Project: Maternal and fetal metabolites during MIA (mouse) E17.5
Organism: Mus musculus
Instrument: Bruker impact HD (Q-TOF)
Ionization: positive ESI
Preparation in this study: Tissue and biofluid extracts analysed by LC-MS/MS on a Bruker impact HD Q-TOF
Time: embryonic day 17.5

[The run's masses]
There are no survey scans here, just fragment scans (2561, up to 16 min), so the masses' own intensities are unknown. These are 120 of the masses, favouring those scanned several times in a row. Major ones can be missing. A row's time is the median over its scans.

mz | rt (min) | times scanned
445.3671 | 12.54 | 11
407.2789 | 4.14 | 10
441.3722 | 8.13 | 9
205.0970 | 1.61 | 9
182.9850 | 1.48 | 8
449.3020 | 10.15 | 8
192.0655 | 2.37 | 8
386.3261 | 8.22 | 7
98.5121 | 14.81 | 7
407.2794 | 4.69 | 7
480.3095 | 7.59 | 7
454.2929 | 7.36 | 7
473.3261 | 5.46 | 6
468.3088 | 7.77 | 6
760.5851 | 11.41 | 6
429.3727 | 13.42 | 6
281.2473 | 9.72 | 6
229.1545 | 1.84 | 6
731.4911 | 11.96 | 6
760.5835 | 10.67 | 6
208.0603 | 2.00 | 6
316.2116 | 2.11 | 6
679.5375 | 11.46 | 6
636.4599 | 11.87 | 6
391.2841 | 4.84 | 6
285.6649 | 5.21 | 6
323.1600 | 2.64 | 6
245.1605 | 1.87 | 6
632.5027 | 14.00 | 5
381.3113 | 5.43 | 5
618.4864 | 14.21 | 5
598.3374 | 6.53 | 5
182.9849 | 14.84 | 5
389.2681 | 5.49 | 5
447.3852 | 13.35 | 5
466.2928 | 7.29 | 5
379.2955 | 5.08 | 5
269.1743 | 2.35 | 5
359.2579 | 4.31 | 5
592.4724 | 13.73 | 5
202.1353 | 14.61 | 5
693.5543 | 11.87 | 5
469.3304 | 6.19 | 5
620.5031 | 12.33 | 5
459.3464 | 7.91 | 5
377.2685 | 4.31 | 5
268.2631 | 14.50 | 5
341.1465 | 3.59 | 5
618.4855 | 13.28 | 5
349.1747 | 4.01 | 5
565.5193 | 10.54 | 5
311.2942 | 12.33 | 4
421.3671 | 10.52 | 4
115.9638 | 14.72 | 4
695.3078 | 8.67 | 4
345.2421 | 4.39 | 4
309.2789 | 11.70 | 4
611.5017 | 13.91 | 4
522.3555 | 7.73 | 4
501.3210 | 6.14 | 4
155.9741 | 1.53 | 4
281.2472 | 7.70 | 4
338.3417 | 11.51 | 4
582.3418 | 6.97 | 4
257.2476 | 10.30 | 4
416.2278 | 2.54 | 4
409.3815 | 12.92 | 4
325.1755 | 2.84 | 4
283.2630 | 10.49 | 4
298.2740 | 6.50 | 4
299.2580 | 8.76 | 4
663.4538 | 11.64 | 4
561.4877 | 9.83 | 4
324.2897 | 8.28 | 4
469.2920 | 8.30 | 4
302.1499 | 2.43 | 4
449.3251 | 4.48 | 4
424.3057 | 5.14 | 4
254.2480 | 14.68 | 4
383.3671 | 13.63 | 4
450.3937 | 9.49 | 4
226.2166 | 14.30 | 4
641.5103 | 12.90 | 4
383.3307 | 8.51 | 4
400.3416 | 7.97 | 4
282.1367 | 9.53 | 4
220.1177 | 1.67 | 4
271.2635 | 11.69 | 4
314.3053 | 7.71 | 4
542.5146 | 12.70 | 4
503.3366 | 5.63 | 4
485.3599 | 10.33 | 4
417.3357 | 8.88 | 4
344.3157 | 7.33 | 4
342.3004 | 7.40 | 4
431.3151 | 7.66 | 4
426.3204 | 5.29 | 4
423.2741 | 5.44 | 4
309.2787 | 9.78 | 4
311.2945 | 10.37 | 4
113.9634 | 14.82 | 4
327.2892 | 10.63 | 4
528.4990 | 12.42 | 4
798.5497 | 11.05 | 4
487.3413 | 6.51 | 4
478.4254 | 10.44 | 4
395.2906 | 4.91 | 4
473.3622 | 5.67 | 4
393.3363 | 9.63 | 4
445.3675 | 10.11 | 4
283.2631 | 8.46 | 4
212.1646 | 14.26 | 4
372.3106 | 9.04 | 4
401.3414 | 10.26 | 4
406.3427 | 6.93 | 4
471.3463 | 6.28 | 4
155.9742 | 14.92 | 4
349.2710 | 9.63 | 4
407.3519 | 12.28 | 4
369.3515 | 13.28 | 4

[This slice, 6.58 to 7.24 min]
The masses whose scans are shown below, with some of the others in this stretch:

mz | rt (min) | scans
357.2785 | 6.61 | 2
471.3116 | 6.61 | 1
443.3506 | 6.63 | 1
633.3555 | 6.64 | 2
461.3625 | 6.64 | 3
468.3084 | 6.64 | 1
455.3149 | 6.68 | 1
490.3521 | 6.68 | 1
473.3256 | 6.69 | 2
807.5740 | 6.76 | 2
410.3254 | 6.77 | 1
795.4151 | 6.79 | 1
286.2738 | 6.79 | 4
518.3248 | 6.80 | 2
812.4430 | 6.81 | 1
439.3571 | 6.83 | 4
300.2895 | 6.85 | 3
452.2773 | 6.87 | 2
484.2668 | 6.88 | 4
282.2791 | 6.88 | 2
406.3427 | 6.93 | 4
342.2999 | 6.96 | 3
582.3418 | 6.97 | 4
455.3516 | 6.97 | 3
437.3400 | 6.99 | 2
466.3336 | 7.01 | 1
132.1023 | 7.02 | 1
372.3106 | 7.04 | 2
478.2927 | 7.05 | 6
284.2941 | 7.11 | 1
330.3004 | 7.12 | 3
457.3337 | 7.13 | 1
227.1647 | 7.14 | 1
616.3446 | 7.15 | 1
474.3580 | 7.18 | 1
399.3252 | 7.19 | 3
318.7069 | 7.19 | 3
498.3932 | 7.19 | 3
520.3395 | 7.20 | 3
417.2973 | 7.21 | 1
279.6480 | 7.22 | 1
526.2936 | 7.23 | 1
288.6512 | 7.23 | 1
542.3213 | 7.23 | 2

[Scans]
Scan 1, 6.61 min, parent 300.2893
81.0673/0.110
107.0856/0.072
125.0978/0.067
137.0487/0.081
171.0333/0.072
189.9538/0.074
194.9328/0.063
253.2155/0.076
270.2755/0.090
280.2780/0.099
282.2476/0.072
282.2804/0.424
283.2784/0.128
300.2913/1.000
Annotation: Not annotated.

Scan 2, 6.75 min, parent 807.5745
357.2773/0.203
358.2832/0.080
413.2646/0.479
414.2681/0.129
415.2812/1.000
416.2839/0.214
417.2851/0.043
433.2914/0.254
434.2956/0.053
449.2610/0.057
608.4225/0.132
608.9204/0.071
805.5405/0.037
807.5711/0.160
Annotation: Composition C48H80NaO8+; not identified further.
Annotated peaks:
- 413.2646 = C24H38NaO4+
- 415.2812 = C24H40NaO4+
- 433.2914 = C24H42NaO5+
- 807.5711 = precursor

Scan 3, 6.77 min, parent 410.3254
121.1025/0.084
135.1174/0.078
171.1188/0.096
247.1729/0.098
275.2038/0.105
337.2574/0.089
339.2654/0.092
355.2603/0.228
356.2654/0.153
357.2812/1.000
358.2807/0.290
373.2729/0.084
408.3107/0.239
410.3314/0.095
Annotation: Tentative composition C24H44NO4+. This spectrum alone may not be enough to confirm it.

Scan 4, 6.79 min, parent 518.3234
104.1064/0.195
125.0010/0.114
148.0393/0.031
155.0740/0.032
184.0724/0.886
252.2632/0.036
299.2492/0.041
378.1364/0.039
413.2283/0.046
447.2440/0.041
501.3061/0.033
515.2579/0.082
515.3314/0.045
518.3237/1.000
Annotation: [M+H]+ of LPC 18:3, C26H48NO7P (rule-based lipid annotation).
Annotated peaks:
- 104.1064 = C5H14NO+
- 184.0724 = C5H15NO4P+
- 518.3237 = precursor

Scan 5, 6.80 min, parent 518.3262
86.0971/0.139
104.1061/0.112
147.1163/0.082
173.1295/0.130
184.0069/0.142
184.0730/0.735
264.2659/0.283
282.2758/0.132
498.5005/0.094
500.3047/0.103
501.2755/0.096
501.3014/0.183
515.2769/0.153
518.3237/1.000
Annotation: Level 3: LPC 18:3 | C26H48NO7P | [M+H]+.
Annotated peaks:
- 86.0971 = C5H12N+
- 104.1061 = C5H14NO+
- 147.1163 = C11H15+
- 184.0730 = C5H15NO4P+
- 518.3237 = precursor

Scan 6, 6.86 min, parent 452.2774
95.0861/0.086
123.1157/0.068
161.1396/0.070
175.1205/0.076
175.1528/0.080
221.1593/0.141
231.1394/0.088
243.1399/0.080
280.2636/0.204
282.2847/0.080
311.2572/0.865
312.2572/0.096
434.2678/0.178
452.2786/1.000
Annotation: Level 3: LPE 16:1 | C21H42NO7P | [M+H]+.
Annotated peaks:
- 95.0861 = C7H11+
- 280.2636 = C18H34NO+
- 311.2572 = C19H35O3+
- 452.2786 = precursor

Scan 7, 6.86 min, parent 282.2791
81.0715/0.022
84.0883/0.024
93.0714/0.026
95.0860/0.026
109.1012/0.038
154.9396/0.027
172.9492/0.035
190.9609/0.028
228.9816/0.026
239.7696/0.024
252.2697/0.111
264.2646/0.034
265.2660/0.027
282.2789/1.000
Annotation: Composition C18H36NO+; not identified further.

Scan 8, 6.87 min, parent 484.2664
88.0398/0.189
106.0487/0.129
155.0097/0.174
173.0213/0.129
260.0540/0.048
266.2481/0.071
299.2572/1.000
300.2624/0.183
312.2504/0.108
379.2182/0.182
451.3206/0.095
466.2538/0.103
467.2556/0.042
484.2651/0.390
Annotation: A weak lead: LPS 15:0, C21H42NO9P, [M+H]+.
Annotated peaks:
- 88.0398 = C3H6NO2+
- 155.0097 = C3H8O5P+
- 173.0213 = C3H10O6P+
- 266.2481 = C17H32NO+
- 299.2572 = C18H35O3+
- 484.2651 = precursor

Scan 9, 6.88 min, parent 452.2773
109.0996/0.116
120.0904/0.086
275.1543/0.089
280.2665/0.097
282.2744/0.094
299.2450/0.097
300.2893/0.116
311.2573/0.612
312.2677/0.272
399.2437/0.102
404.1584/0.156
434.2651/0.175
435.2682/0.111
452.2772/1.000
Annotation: Tentative composition C21H43NO7P+.

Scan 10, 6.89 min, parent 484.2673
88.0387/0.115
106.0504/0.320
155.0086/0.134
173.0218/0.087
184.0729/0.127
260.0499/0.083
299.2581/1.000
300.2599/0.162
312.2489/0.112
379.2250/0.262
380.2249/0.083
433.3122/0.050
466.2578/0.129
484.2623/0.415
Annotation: A weak lead: LPS 15:0, C21H42NO9P, [M+H]+.
Annotated peaks:
- 88.0387 = C3H6NO2+
- 106.0504 = C3H8NO3+
- 173.0218 = C3H10O6P+
- 184.0729 = C5H15NO4P+
- 299.2581 = C18H35O3+
- 379.2250 = C18H36O6P+
- 484.2623 = precursor

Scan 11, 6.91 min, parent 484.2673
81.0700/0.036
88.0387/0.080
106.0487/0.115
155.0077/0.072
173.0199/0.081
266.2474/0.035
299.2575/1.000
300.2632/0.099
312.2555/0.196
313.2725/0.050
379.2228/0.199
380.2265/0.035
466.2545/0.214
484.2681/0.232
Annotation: A weak lead: LPS 15:0, C21H42NO9P, [M+H]+.
Annotated peaks:
- 88.0387 = C3H6NO2+
- 173.0199 = C3H10O6P+
- 299.2575 = C18H35O3+
- 313.2725 = C19H37O3+
- 379.2228 = C18H36O6P+
- 466.2545 = C21H41NO8P+ loss of H2O
- 484.2681 = precursor

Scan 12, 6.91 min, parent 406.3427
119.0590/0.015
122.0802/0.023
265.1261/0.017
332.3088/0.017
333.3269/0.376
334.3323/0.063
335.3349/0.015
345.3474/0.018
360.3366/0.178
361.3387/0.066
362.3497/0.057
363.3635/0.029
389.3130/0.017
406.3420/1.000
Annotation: Precursor loses CH2O2 to 360.3366. Tentative formulas, best first: C24H44N3O2+ 0.59. Top candidate: [M+H]+ of C24H43N3O2. If C24H44N3O2+: assigned ions: 360.3366 C23H42N3+, 333.3269 C22H41N2+.

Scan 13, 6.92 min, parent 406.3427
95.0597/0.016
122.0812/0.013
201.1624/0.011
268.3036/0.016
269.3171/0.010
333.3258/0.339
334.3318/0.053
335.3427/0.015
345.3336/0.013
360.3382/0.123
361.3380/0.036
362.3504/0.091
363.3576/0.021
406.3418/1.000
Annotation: Precursor loses CH2O2 to 360.3382. Tentative formulas, best first: C24H44N3O2+ 0.52. Top candidate: [M+H]+ of C24H43N3O2. If C24H44N3O2+: fragment formulas: 360.3382 C23H42N3+, 335.3427 C22H43N2+, 333.3258 C22H41N2+, 95.0597 C5H7N2+.

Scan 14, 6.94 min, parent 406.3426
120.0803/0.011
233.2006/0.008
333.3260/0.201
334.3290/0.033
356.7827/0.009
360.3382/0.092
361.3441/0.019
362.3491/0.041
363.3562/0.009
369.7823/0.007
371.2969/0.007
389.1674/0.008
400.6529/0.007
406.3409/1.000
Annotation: Likely formula C24H43N3O2 ([M+H]+, ion C24H44N3O2+).
Annotated peaks:
- 120.0803 = C8H10N+
- 333.3260 = C22H41N2+ loss of C2H3NO2
- 360.3382 = C23H42N3+ loss of CH2O2
- 406.3409 = precursor

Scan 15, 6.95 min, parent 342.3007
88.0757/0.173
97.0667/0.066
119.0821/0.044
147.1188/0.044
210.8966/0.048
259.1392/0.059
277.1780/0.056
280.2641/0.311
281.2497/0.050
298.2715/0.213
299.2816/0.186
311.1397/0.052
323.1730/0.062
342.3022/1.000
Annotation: Low-mass fragments fit 88.0757 C4H10NO+.

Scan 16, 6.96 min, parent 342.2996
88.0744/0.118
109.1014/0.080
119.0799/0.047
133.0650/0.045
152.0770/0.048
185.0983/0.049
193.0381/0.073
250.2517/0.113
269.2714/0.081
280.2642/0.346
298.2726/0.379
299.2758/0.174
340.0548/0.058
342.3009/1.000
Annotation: Tentative composition C20H40NO3+.

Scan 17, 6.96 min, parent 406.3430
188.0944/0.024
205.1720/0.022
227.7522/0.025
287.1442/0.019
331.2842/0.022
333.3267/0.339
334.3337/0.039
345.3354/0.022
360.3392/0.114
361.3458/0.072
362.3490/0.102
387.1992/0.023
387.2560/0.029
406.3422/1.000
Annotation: Likely formula C24H43N3O2 ([M+H]+, ion C24H44N3O2+). Likely class: Carboxylic acids and derivatives. This scan alone may not settle the call.
Annotated peaks:
- 333.3267 = C22H41N2+ loss of C2H3NO2
- 361.3458 = C23H43N3+•
- 406.3422 = precursor

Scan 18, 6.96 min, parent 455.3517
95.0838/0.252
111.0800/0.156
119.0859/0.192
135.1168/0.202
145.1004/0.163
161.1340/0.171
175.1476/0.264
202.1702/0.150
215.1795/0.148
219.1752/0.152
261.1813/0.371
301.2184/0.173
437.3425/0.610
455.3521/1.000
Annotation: Likely formula C30H46O3 ([M+H]+, ion C30H47O3+).

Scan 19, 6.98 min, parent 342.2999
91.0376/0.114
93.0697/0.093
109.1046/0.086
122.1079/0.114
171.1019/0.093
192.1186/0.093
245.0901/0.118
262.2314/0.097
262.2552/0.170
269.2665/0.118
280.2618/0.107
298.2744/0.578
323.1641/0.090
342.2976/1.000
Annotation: Low-mass fragments fit 171.1019 C9H15O3+, 93.0697 C7H9+. Tentative formulas, best first: C20H40NO3+ 0.09.

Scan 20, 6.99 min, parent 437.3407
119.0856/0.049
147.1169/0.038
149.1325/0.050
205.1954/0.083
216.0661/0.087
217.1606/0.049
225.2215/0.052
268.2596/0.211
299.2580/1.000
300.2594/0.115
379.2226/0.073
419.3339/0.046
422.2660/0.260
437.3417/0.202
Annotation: Tentative formulas, best first: C22H49N2O4S+ 0.58. Top candidate: [M+H]+ of C22H48N2O4S. If C22H49N2O4S+: peaks explained: 299.2580 C18H35O3+, 225.2215 C15H29O+, 205.1954 C15H25+, 149.1325 C11H17+, 119.0856 C9H11+.

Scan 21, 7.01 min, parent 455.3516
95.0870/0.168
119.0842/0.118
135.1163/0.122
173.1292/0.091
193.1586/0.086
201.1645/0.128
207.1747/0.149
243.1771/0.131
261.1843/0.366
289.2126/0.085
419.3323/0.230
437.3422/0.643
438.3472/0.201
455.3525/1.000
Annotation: Likely formula C30H46O3 ([M+H]+, ion C30H47O3+).
Annotated peaks:
- 135.1163 = C10H15+
- 193.1586 = C13H21O+
- 201.1645 = C15H21+
- 207.1747 = C14H23O+
- 261.1843 = C17H25O2+
- 437.3422 = C30H45O2+ loss of H2O
- 455.3525 = precursor

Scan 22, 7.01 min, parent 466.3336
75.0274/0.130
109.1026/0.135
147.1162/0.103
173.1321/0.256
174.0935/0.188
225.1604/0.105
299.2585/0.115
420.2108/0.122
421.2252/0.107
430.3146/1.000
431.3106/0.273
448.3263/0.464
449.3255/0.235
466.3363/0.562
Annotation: Low-mass fragments fit 173.1321 C13H17+, 147.1162 C11H15+.

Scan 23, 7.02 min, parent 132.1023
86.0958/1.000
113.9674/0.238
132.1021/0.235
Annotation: Likely formula C6H13NO2 ([M+H]+, ion C6H14NO2+). Likely class: Carboxylic acids and derivatives.
Structure candidates for C6H13NO2 [M+H]+, most likely first:
- Leucine, CC(C)CC(N)C(=O)O (49%)
- Isoleucine, CCC(C)C(N)C(=O)O (11%)
- none of these (40%)
Annotated peaks:
- 86.0958 = C5H12N+ loss of CH2O2
- 132.1021 = precursor

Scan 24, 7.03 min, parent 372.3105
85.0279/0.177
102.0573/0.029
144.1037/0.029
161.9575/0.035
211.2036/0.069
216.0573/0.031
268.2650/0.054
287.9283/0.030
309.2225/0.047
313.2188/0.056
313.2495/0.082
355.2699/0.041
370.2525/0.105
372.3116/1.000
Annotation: Tentative composition C21H42NO4+.

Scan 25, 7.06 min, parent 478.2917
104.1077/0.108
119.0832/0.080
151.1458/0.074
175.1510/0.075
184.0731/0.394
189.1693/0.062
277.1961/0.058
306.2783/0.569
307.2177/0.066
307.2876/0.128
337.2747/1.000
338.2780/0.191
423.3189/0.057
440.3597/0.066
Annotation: Tentative composition C23H45NO7P+.
Annotated peaks:
- 104.1077 = C5H14NO+
- 184.0731 = C5H15NO4P+
- 306.2783 = C20H36NO+

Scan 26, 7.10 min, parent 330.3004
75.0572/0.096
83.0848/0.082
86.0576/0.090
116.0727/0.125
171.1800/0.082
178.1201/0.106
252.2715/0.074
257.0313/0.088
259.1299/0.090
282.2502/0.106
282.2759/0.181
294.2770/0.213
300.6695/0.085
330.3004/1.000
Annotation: Tentative composition C19H40NO3+.

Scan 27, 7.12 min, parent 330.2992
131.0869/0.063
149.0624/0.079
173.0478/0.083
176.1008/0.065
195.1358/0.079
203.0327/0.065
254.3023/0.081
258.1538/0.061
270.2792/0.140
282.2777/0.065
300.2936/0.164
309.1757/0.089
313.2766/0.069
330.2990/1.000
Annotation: Tentative composition C19H40NO3+. This scan alone may not settle the call.

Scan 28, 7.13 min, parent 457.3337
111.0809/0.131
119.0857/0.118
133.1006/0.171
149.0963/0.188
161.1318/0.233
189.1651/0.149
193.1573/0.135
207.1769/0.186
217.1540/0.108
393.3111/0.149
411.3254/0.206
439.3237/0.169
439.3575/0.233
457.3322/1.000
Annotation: Precursor loses H2O to 439.3237. Low-mass fragments fit 161.1318 C12H17+, 149.0963 C10H13O+, 133.1006 C10H13+, 119.0857 C9H11+, 111.0809 C7H11O+.

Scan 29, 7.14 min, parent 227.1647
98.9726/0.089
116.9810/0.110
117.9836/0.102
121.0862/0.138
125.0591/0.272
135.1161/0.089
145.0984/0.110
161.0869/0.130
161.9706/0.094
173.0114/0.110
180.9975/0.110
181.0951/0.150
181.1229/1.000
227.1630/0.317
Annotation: Likely formula C13H22O3 ([M+H]+, ion C13H23O3+). This scan alone may not settle the call.
Annotated peaks:
- 121.0862 = C5H13O3+
- 125.0591 = C7H9O2+
- 135.1161 = C10H15+ loss of C3H8O3
- 181.1229 = C11H17O2+ loss of C2H6O
- 227.1630 = precursor

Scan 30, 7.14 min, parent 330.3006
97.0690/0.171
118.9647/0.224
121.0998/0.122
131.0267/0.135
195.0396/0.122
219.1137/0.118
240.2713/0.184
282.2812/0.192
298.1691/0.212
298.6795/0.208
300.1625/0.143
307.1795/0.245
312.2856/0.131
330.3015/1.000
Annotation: Tentative composition C19H40NO3+. This scan alone may not settle the call. Much of the strong signal is not assigned to this ion.

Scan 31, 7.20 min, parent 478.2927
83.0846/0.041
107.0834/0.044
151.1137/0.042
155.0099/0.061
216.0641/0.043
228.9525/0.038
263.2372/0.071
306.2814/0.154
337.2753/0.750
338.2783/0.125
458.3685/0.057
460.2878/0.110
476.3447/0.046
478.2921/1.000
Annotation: [M+H]+ of LPE 18:2, C23H44NO7P (rule-based lipid annotation). Double-bond position and branching are not determined.
Annotated peaks:
- 83.0846 = C6H11+
- 155.0099 = C3H8O5P+
- 263.2372 = C18H31O+
- 478.2921 = precursor

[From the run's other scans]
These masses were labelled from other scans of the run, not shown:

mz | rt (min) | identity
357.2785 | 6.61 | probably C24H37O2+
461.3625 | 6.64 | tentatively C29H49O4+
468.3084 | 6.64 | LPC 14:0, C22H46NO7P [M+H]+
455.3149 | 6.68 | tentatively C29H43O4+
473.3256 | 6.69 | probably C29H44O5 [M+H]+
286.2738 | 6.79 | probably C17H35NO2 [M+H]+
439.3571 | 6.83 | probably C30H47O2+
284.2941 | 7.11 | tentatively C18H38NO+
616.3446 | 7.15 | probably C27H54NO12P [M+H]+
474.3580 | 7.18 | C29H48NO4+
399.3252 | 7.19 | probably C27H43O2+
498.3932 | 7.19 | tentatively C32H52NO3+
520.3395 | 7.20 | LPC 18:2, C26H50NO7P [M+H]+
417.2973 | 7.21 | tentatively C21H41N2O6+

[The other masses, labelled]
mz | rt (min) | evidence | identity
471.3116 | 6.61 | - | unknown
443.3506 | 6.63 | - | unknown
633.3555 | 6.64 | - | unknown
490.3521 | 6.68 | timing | probably [M+NH4]+ of the molecule that gives 473.3256 (C29H44O5)
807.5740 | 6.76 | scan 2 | C48H80NaO8+
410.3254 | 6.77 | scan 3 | tentatively C24H44NO4+
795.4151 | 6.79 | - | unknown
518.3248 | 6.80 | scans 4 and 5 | LPC 18:3, C26H48NO7P [M+H]+
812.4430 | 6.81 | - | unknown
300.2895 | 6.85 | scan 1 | unknown
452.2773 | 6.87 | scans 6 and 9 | LPE 16:1, C21H42NO7P [M+H]+
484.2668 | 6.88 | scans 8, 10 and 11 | tentatively LPS 15:0, C21H42NO9P [M+H]+
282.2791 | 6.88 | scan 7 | probably C18H36NO+
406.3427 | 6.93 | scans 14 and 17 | probably C24H43N3O2 [M+H]+
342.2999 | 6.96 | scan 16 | tentatively C20H40NO3+
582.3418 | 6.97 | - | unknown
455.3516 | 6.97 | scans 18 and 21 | probably C30H46O3 [M+H]+
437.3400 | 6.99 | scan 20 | unknown
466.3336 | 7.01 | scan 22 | unknown
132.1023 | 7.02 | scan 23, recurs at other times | probably C6H13NO2 [M+H]+ (perhaps background, or a peak's tail)
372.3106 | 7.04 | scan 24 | tentatively C21H42NO4+
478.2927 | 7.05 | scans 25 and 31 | LPE 18:2, C23H44NO7P [M+H]+
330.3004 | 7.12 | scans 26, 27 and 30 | tentatively C19H40NO3+
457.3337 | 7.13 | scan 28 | unknown
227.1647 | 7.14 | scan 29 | probably C13H22O3 [M+H]+
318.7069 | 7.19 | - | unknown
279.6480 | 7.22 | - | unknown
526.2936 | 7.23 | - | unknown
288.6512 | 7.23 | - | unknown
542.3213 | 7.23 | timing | probably [M+Na]+ of the molecule that gives 520.3395 (LPC 18:2)

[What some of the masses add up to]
- At 6.69 min, 2 masses probably come from one molecule, C29H44O5: 473.3256 [M+H]+ and 490.3521 [M+NH4]+.
- At 7.20 min, 2 masses probably come from one molecule, LPC 18:2 (C26H50NO7P): 520.3395 [M+H]+ and 542.3213 [M+Na]+.